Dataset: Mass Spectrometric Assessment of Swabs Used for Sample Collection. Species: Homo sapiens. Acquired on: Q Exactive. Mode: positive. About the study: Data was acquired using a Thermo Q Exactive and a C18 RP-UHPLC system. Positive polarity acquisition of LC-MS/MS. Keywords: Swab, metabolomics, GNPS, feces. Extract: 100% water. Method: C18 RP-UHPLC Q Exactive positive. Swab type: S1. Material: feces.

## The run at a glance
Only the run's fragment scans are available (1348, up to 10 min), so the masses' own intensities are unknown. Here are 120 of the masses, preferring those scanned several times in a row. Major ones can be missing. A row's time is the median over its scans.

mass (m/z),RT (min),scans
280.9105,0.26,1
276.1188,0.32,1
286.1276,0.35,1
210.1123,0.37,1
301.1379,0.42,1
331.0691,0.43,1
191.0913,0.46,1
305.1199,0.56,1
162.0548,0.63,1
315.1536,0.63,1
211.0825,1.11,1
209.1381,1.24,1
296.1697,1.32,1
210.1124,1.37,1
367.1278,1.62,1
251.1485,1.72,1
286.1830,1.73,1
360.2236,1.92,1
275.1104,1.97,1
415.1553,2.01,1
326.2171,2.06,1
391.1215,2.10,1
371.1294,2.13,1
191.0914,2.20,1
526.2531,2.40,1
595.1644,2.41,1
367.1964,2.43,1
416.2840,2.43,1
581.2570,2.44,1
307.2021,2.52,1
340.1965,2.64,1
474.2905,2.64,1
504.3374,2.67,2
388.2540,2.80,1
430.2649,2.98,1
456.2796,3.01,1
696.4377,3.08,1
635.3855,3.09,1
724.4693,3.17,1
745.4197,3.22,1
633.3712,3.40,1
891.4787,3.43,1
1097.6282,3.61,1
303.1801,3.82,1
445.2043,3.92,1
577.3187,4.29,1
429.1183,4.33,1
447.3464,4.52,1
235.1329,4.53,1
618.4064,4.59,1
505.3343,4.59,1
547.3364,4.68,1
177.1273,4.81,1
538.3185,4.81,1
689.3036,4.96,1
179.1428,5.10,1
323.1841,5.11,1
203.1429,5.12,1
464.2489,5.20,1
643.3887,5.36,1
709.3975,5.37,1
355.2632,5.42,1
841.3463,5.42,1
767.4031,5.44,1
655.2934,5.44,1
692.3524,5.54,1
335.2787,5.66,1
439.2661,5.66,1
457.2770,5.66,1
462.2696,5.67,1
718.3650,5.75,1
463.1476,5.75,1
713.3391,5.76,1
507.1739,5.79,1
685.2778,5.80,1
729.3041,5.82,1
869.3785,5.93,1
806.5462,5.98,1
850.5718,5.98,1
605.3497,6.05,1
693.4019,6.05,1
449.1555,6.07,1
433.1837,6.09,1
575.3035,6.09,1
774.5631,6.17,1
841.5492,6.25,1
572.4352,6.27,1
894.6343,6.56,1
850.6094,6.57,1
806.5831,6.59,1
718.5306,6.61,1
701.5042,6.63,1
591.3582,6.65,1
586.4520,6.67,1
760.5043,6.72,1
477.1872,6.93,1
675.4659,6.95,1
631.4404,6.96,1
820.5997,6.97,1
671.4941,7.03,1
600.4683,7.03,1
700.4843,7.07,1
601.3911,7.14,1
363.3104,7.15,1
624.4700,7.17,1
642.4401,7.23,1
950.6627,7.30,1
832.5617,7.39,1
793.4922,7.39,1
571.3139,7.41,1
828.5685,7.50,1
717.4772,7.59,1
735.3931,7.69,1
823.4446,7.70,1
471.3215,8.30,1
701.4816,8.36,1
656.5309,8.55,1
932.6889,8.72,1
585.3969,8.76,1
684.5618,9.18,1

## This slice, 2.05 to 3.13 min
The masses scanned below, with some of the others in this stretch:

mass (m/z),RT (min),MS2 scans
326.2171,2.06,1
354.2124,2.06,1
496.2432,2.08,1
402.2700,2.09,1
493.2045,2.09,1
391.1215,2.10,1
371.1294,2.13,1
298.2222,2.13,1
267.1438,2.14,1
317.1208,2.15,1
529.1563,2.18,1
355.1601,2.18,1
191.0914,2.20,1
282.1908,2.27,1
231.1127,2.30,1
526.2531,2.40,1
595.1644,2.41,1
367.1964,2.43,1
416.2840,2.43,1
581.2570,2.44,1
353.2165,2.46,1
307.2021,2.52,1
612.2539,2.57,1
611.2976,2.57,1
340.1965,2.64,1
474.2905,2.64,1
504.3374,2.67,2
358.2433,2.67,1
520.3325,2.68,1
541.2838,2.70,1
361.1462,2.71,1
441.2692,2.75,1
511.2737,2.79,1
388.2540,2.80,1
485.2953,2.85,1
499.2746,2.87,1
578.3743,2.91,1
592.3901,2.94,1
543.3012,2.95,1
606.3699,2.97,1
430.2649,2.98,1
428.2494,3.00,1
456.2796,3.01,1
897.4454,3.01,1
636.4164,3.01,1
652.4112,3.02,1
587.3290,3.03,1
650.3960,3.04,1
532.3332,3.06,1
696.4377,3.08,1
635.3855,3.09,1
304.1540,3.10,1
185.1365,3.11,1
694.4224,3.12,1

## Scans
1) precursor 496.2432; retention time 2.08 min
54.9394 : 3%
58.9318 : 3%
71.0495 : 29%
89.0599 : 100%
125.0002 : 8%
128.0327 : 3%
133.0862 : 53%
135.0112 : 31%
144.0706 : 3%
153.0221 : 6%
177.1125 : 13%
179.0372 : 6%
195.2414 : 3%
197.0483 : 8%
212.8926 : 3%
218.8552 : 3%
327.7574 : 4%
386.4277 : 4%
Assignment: By mass alone: 89.0599 C4H9O2+, 71.0495 C4H7O+.

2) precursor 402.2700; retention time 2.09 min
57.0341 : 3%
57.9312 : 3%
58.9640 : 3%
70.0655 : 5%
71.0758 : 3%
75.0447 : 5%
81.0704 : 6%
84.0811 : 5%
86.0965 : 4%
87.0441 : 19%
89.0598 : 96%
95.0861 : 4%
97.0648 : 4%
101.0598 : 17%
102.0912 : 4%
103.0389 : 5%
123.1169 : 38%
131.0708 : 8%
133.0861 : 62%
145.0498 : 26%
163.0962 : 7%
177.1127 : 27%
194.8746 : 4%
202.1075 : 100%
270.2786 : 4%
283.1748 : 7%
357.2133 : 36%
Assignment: Tentative composition C17H40NO9+. Confidence 0.53.
Fragment ions: 75.0447 = C3H7O2+; 81.0704 = C6H9+; 87.0441 = C4H7O2+; 89.0598 = C4H9O2+; 95.0861 = C7H11+; 97.0648 = C6H9O+; 101.0598 = C5H9O2+; 103.0389 = C4H7O3+; 123.1169 = C9H15+; 131.0708 = C6H11O3+; 145.0498 = C6H9O4+; 163.0962 = C7H15O4+; 202.1075 = C9H16NO4+; 283.1748 = C12H27O7+; 357.2133 = C15H33O9+

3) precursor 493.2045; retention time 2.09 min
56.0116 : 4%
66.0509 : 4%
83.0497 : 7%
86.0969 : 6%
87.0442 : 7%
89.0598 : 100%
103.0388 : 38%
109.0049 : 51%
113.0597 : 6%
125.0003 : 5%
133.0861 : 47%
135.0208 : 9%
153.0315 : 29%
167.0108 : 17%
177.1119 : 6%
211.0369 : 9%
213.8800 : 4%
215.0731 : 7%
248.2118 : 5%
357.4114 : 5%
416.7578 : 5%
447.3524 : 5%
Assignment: Formula candidates: C23H34NaO10+ 0.27. By mass alone: 113.0597 C6H9O2+, 103.0388 C4H7O3+, 89.0598 C4H9O2+, 87.0442 C4H7O2+, 86.0969 C5H12N+, 83.0497 C5H7O+.

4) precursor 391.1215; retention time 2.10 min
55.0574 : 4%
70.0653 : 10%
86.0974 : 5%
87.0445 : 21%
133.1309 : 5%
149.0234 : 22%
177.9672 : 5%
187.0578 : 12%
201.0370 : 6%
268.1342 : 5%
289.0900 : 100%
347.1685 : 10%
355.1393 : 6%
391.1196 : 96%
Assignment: By mass alone: 87.0445 C4H7O2+, 70.0653 C4H8N+.

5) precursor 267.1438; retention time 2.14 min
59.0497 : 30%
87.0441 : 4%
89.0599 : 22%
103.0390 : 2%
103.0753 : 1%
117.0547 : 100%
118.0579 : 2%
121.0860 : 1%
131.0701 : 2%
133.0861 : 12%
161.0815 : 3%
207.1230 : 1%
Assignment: Level 3: related to the [M+H]+ ion of 2,5,8,11,14-Pentaoxahexadecan-16-ol, COCCOCCOCCOCCOCCO, with +O -H2 (+13.9793 Da). Formula C11H22O7, [M+H]+. Likely change: CH2 oxidized to a carbonyl. Treat the relationship as a lead only.
Fragment ions: 59.0497 = C3H7O+; 87.0441 = C4H7O2+; 89.0599 = C4H9O2+; 103.0390 = C4H7O3+; 103.0753 = C5H11O2+; 117.0547 = C5H9O3+; 161.0815 = C7H13O4+

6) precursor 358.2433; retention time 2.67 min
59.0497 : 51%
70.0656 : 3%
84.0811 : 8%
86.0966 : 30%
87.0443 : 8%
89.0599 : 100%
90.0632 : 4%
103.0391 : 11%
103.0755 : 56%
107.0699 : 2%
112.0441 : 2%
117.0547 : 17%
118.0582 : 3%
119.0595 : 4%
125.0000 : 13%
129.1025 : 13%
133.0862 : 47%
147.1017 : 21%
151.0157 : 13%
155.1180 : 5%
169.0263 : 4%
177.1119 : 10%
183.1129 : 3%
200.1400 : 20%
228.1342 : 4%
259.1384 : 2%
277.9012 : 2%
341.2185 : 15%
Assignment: Composition C15H36NO8+; not identified further. Confidence 1.00. Class: Organooxygen compounds.
Fragment ions: 59.0497 = C3H7O+; 87.0443 = C4H7O2+; 89.0599 = C4H9O2+; 103.0391 = C4H7O3+; 103.0755 = C5H11O2+; 117.0547 = C5H9O3+; 147.1017 = C7H15O3+

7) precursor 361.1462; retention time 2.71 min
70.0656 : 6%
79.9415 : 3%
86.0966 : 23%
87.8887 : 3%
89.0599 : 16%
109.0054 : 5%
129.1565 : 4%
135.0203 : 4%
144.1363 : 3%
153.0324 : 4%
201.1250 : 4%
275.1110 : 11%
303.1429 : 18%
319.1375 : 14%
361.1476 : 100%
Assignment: By mass alone: 89.0599 C4H9O2+, 86.0966 C5H12N+, 70.0656 C4H8N+.

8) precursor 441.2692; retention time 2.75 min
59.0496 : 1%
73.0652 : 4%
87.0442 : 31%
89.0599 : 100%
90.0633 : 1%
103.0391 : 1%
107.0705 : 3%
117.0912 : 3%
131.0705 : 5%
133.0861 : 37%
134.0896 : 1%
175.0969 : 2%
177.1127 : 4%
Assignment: Composition C20H41O10+; not identified further. Confidence 1.00. Class: Organooxygen compounds.
Possible structures (probability): decaethylene glycol, OCCOCCOCCOCCOCCOCCOCCOCCOCCOCCO as [M+H-H2O]+, p=20%; CCOCCOCCOCCOCCOCCOCCOCCOCCC(=O)OC as [M+H]+, p=10%; C=COCCOCCOCCOCCOCCOCCOCCOCCOCCO as [M+H]+ (in silico), p=7%; 1,4,7,10,13,16,19,22,25,28-decaoxacyclotriacontane, C1COCCOCCOCCOCCOCCOCCOCCOCCOCCO1 as [M+H]+, p=5%; something else, p=58%
Fragment ions: 87.0442 = C4H7O2+; 89.0599 = C4H9O2+; 131.0705 = C6H11O3+

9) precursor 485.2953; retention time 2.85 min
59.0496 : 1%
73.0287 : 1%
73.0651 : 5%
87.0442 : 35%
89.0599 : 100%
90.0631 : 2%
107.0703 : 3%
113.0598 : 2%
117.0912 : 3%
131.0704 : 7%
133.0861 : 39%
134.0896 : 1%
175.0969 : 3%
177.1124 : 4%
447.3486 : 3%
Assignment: Composition C22H45O11+; not identified further. Confidence 0.97.
Fragment ions: 73.0651 = C4H9O+; 87.0442 = C4H7O2+; 89.0599 = C4H9O2+; 131.0704 = C6H11O3+

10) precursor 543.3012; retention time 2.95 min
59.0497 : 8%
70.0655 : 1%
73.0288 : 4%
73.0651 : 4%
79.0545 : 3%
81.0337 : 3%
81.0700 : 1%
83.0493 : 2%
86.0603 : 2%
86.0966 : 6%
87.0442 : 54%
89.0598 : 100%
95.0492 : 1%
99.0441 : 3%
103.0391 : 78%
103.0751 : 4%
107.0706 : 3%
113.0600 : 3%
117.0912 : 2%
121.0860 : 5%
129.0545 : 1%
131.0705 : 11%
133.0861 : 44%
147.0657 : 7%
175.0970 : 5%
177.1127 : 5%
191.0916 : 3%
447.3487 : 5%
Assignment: Composition C24H47O13+; not identified further. Confidence 0.97.
Possible structures for C24H46O13 [M+H]+ (probability): CC(C)(C)OC(=O)COCCOCCOCCOCCOCCOCCOCCOCCOCC(=O)O, p=14%; something else, p=86%
Fragment ions: 59.0497 = C3H7O+; 73.0288 = C3H5O2+; 73.0651 = C4H9O+; 87.0442 = C4H7O2+; 89.0598 = C4H9O2+; 103.0391 = C4H7O3+; 103.0751 = C5H11O2+; 121.0860 = C5H13O3+; 131.0705 = C6H11O3+; 147.0657 = C6H11O4+; 175.0970 = C8H15O4+

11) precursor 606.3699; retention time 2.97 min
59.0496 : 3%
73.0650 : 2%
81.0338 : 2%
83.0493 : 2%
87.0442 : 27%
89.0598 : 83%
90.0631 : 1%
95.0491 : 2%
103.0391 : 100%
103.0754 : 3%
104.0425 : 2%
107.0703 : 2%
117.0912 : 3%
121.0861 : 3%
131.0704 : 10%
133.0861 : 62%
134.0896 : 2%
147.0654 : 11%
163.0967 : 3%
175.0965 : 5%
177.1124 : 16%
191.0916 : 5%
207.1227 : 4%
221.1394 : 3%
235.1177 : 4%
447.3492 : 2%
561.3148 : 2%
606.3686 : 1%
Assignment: Likely formula C26H52O14 ([M+NH4]+, ion C26H56NO14+). Confidence 0.99.
Possible structures for C26H52O14 [M+NH4]+ (probability): CCOC(=O)COCCOCCOCCOCCOCCOCCOCCOCCOCCOCCOCCO (in silico), p=11%; COC(=O)CCOCCOCCOCCOCCOCCOCCOCCOCCOCCOCCOCCO, p=6%; something else, p=83%
Fragment ions: 87.0442 = C4H7O2+; 89.0598 = C4H9O2+; 103.0391 = C4H7O3+; 131.0704 = C6H11O3+; 147.0654 = C6H11O4+; 175.0965 = C8H15O4+; 191.0916 = C8H15O5+; 207.1227 = C9H19O5+; 235.1177 = C10H19O6+; 606.3686 = precursor

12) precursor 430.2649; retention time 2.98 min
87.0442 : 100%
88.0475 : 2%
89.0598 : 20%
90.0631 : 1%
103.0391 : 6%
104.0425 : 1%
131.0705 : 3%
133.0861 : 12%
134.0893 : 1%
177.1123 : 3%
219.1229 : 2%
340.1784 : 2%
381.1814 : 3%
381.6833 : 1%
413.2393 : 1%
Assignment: Likely formula C18H36O10 ([M+NH4]+, ion C18H40NO10+). Confidence 1.00.
Possible structures for C18H36O10 [M+NH4]+ (probability): CC(=O)OCCOCCOCCOCCOCCOCCOCCOCCO (in silico), p=19%; OCCOCCOCCOC=COCCOCCOCCOCCOCCO, p=4%; something else, p=77%
Fragment ions: 87.0442 = C4H7O2+; 89.0598 = C4H9O2+; 103.0391 = C4H7O3+

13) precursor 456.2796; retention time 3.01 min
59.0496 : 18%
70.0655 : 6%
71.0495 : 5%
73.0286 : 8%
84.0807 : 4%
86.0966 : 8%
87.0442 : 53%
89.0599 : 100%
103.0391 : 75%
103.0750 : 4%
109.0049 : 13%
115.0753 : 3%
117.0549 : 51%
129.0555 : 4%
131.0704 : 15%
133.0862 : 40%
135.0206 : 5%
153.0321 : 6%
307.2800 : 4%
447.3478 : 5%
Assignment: Tentative composition C20H42NO10+. Another ion of the same compound would help confirm this. Confidence 0.86.
Fragment ions: 59.0496 = C3H7O+; 70.0655 = C4H8N+; 71.0495 = C4H7O+; 73.0286 = C3H5O2+; 86.0966 = C5H12N+; 87.0442 = C4H7O2+; 89.0599 = C4H9O2+; 103.0391 = C4H7O3+; 103.0750 = C5H11O2+; 117.0549 = C5H9O3+; 129.0555 = C6H9O3+; 131.0704 = C6H11O3+

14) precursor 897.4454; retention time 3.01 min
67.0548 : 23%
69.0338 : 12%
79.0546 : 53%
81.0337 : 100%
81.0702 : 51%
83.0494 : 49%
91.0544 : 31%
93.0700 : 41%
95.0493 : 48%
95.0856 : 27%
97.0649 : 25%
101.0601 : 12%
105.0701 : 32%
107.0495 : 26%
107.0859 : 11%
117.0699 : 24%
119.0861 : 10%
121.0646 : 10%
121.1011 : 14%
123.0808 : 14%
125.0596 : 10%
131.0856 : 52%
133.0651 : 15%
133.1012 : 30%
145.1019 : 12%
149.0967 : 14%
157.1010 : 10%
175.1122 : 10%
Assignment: By mass alone: 157.1010 C12H13+, 149.0967 C10H13O+, 131.0856 C10H11+, 125.0596 C7H9O2+, 123.0808 C8H11O+, 121.1011 C9H13+, 121.0646 C8H9O+, 119.0861 C9H11+, 117.0699 C9H9+, 107.0859 C8H11+, 107.0495 C7H7O+, 105.0701 C8H9+, 101.0601 C5H9O2+, 97.0649 C6H9O+, 95.0856 C7H11+, 95.0493 C6H7O+, 93.0700 C7H9+, 91.0544 C7H7+, 83.0494 C5H7O+, 81.0702 C6H9+, 81.0337 C5H5O+, 79.0546 C6H7+, 69.0338 C4H5O+, 67.0548 C5H7+.

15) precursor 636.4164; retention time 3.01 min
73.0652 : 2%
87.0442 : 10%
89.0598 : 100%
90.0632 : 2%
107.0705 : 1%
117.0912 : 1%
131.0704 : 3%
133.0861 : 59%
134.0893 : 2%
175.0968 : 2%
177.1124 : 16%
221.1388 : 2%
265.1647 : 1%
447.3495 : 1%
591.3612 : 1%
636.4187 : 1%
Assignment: Likely formula C28H58O14 ([M+NH4]+, ion C28H62NO14+). Confidence 0.94.
Possible structures for C28H58O14 [M+NH4]+ (probability): CCOCCOCCOCCOCCOCCOCCOCCOCCOCCOCCOCCOCCOCCO, p=19%; OCCOCCOCCOCCOCCOCCOCCCCOCCOCCOCCOCCOCCOCCO (in silico), p=13%; something else, p=68%
Fragment ions: 87.0442 = C4H7O2+; 89.0598 = C4H9O2+; 636.4187 = precursor

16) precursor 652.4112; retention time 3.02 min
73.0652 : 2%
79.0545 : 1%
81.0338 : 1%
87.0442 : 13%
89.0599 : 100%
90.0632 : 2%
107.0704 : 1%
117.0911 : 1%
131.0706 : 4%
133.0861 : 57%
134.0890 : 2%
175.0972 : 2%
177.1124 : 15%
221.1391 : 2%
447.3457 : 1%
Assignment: Level 3: C28H58O15 | [M+NH4]+ | HO-PEG14-OH or isomer | OCCOCCOCCOCCOCCOCCOCCOCCOCCOCCOCCOCCOCCOCCO.
Fragment ions: 73.0652 = C4H9O+; 87.0442 = C4H7O2+; 89.0599 = C4H9O2+; 117.0911 = C6H13O2+; 131.0706 = C6H11O3+; 175.0972 = C8H15O4+; 221.1391 = C10H21O5+

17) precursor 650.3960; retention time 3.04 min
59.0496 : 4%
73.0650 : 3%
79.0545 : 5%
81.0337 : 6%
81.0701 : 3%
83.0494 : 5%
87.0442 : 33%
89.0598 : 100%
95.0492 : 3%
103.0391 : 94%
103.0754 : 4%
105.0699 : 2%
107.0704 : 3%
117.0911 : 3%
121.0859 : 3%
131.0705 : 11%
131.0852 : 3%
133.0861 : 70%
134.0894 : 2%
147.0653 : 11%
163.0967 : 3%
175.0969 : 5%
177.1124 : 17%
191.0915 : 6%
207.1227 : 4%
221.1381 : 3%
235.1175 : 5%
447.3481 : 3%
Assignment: Likely formula C28H56O15 ([M+NH4]+, ion C28H60NO15+). Confidence 0.98. Class: Carboxylic acids and derivatives.
Possible structures for C28H56O15 [M+NH4]+ (probability): CCOC(=O)COCCOCCOCCOCCOCCOCCOCCOCCOCCOCCOCCOCCO (in silico), p=6%; COC(=O)CCOCCOCCOCCOCCOCCOCCOCCOCCOCCOCCOCCOCCO, p=4%; something else, p=90%
Fragment ions: 79.0545 = C6H7+; 81.0337 = C5H5O+; 83.0494 = C5H7O+; 87.0442 = C4H7O2+; 89.0598 = C4H9O2+; 103.0391 = C4H7O3+; 131.0705 = C6H11O3+; 147.0653 = C6H11O4+; 175.0969 = C8H15O4+; 191.0915 = C8H15O5+; 207.1227 = C9H19O5+; 235.1175 = C10H19O6+

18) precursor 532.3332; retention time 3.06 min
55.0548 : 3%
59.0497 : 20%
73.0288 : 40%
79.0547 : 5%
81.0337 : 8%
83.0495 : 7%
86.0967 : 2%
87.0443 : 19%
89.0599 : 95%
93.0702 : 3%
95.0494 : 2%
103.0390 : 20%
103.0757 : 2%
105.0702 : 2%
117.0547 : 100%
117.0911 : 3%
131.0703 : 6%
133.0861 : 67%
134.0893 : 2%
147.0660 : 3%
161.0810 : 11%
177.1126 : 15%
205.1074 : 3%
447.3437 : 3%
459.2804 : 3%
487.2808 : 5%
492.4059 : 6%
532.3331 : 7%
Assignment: Likely formula C23H46O12 ([M+NH4]+, ion C23H50NO12+). Confidence 0.95. Class: Carboxylic acids and derivatives.
Fragment ions: 59.0497 = C3H7O+; 73.0288 = C3H5O2+; 79.0547 = C6H7+; 81.0337 = C5H5O+; 83.0495 = C5H7O+; 87.0443 = C4H7O2+; 89.0599 = C4H9O2+; 103.0390 = C4H7O3+; 117.0547 = C5H9O3+; 131.0703 = C6H11O3+; 161.0810 = C7H13O4+; 532.3331 = precursor

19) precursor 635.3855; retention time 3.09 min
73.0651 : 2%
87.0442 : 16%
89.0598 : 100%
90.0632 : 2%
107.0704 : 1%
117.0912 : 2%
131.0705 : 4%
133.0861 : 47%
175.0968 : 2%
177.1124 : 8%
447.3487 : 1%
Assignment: Elutes with scan 16, and together they fit one molecule, C28H58O15, as [M+NH4]+ there and [M+H]+ here. Likely HO-PEG14-OH, OCCOCCOCCOCCOCCOCCOCCOCCOCCOCCOCCOCCOCCOCCO or a close isomer (C28H58O15, [M+H]+). Confidence 0.81. Class: Organooxygen compounds.
Possible structures for C28H58O15 [M+H]+ (probability): HO-PEG14-OH, OCCOCCOCCOCCOCCOCCOCCOCCOCCOCCOCCOCCOCCOCCO, p=42%; something else, p=58%
Fragment ions: 87.0442 = C4H7O2+; 89.0598 = C4H9O2+

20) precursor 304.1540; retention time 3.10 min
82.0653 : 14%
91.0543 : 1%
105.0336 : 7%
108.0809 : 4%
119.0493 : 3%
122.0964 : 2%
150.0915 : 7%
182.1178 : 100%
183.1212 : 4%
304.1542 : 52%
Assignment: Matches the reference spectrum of Cocaine. Formula C17H21NO4, ion [M+H]+, structure COC(=O)C1C(OC(=O)c2ccccc2)CC2CCC1N2C.
Fragment ions: 82.0653 = C5H8N+; 91.0543 = C7H7+; 105.0336 = C7H5O+ benzoyl; 108.0809 = C7H10N+; 119.0493 = C8H7O+; 122.0964 = C8H12N+; 150.0915 = C9H12NO+; 182.1178 = C10H16NO2+ from *C1CC2CCC(C1C(=O)OC)N2C; 304.1542 = precursor

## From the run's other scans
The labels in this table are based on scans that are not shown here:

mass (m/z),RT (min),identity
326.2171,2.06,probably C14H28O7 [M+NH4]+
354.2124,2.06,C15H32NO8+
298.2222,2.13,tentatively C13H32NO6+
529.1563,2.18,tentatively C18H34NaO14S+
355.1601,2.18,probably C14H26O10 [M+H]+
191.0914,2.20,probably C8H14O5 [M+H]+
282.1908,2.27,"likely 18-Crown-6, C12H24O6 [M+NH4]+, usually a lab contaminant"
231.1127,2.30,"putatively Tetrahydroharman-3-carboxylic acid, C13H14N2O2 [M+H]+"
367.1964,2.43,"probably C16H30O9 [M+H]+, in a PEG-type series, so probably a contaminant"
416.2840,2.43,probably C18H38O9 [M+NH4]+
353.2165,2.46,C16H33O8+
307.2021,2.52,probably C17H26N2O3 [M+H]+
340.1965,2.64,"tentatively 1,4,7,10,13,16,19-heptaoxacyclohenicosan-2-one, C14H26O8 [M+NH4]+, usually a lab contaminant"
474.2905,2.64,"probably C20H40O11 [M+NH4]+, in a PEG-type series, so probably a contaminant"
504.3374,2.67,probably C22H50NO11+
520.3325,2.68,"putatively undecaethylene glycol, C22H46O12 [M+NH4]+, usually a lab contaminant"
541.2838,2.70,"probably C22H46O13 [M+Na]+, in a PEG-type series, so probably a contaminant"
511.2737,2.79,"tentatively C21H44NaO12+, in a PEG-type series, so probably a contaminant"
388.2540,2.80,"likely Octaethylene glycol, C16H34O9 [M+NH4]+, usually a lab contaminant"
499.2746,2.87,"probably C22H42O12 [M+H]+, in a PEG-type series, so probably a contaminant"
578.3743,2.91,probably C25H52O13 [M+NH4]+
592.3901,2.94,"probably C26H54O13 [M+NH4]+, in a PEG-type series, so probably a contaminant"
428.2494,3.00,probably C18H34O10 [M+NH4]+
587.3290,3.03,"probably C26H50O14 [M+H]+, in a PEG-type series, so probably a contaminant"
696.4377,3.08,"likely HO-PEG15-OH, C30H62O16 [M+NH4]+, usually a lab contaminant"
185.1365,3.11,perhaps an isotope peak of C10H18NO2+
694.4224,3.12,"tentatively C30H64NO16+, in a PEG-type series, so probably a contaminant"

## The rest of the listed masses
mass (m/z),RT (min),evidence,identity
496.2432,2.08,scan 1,no label
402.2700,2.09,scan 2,tentatively C17H40NO9+
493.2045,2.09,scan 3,no label
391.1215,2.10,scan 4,no label
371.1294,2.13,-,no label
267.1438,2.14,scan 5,probably C11H22O7 [M+H]+
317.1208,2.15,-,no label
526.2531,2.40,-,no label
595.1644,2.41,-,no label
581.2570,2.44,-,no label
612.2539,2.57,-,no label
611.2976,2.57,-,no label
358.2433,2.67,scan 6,C15H36NO8+
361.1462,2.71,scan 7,no label
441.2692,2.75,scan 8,C20H41O10+
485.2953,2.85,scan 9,C22H45O11+
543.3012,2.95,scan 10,"C24H47O13+, in a PEG-type series, so probably a contaminant"
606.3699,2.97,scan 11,"probably C26H52O14 [M+NH4]+, in a PEG-type series, so probably a contaminant"
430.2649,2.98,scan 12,probably C18H36O10 [M+NH4]+
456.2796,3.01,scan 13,tentatively C20H42NO10+
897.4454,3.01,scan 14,no label
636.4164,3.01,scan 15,"probably C28H58O14 [M+NH4]+, in a PEG-type series, so probably a contaminant"
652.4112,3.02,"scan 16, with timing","probably [M+NH4]+ of the molecule that gives 635.3855 (likely HO-PEG14-OH or an isomer), usually a lab contaminant"
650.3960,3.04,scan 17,"probably C28H56O15 [M+NH4]+, in a PEG-type series, so probably a contaminant"
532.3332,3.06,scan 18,"probably C23H46O12 [M+NH4]+, in a PEG-type series, so probably a contaminant"
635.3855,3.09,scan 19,"likely HO-PEG14-OH or an isomer, C28H58O15 [M+H]+, usually a lab contaminant"
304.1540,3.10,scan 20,"putatively Cocaine, C17H21NO4 [M+H]+"

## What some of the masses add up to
- At 3.09 min, 2 masses probably come from one molecule, likely HO-PEG14-OH or an isomer (C28H58O15), usually a lab contaminant: 635.3855 [M+H]+ and 652.4112 [M+NH4]+.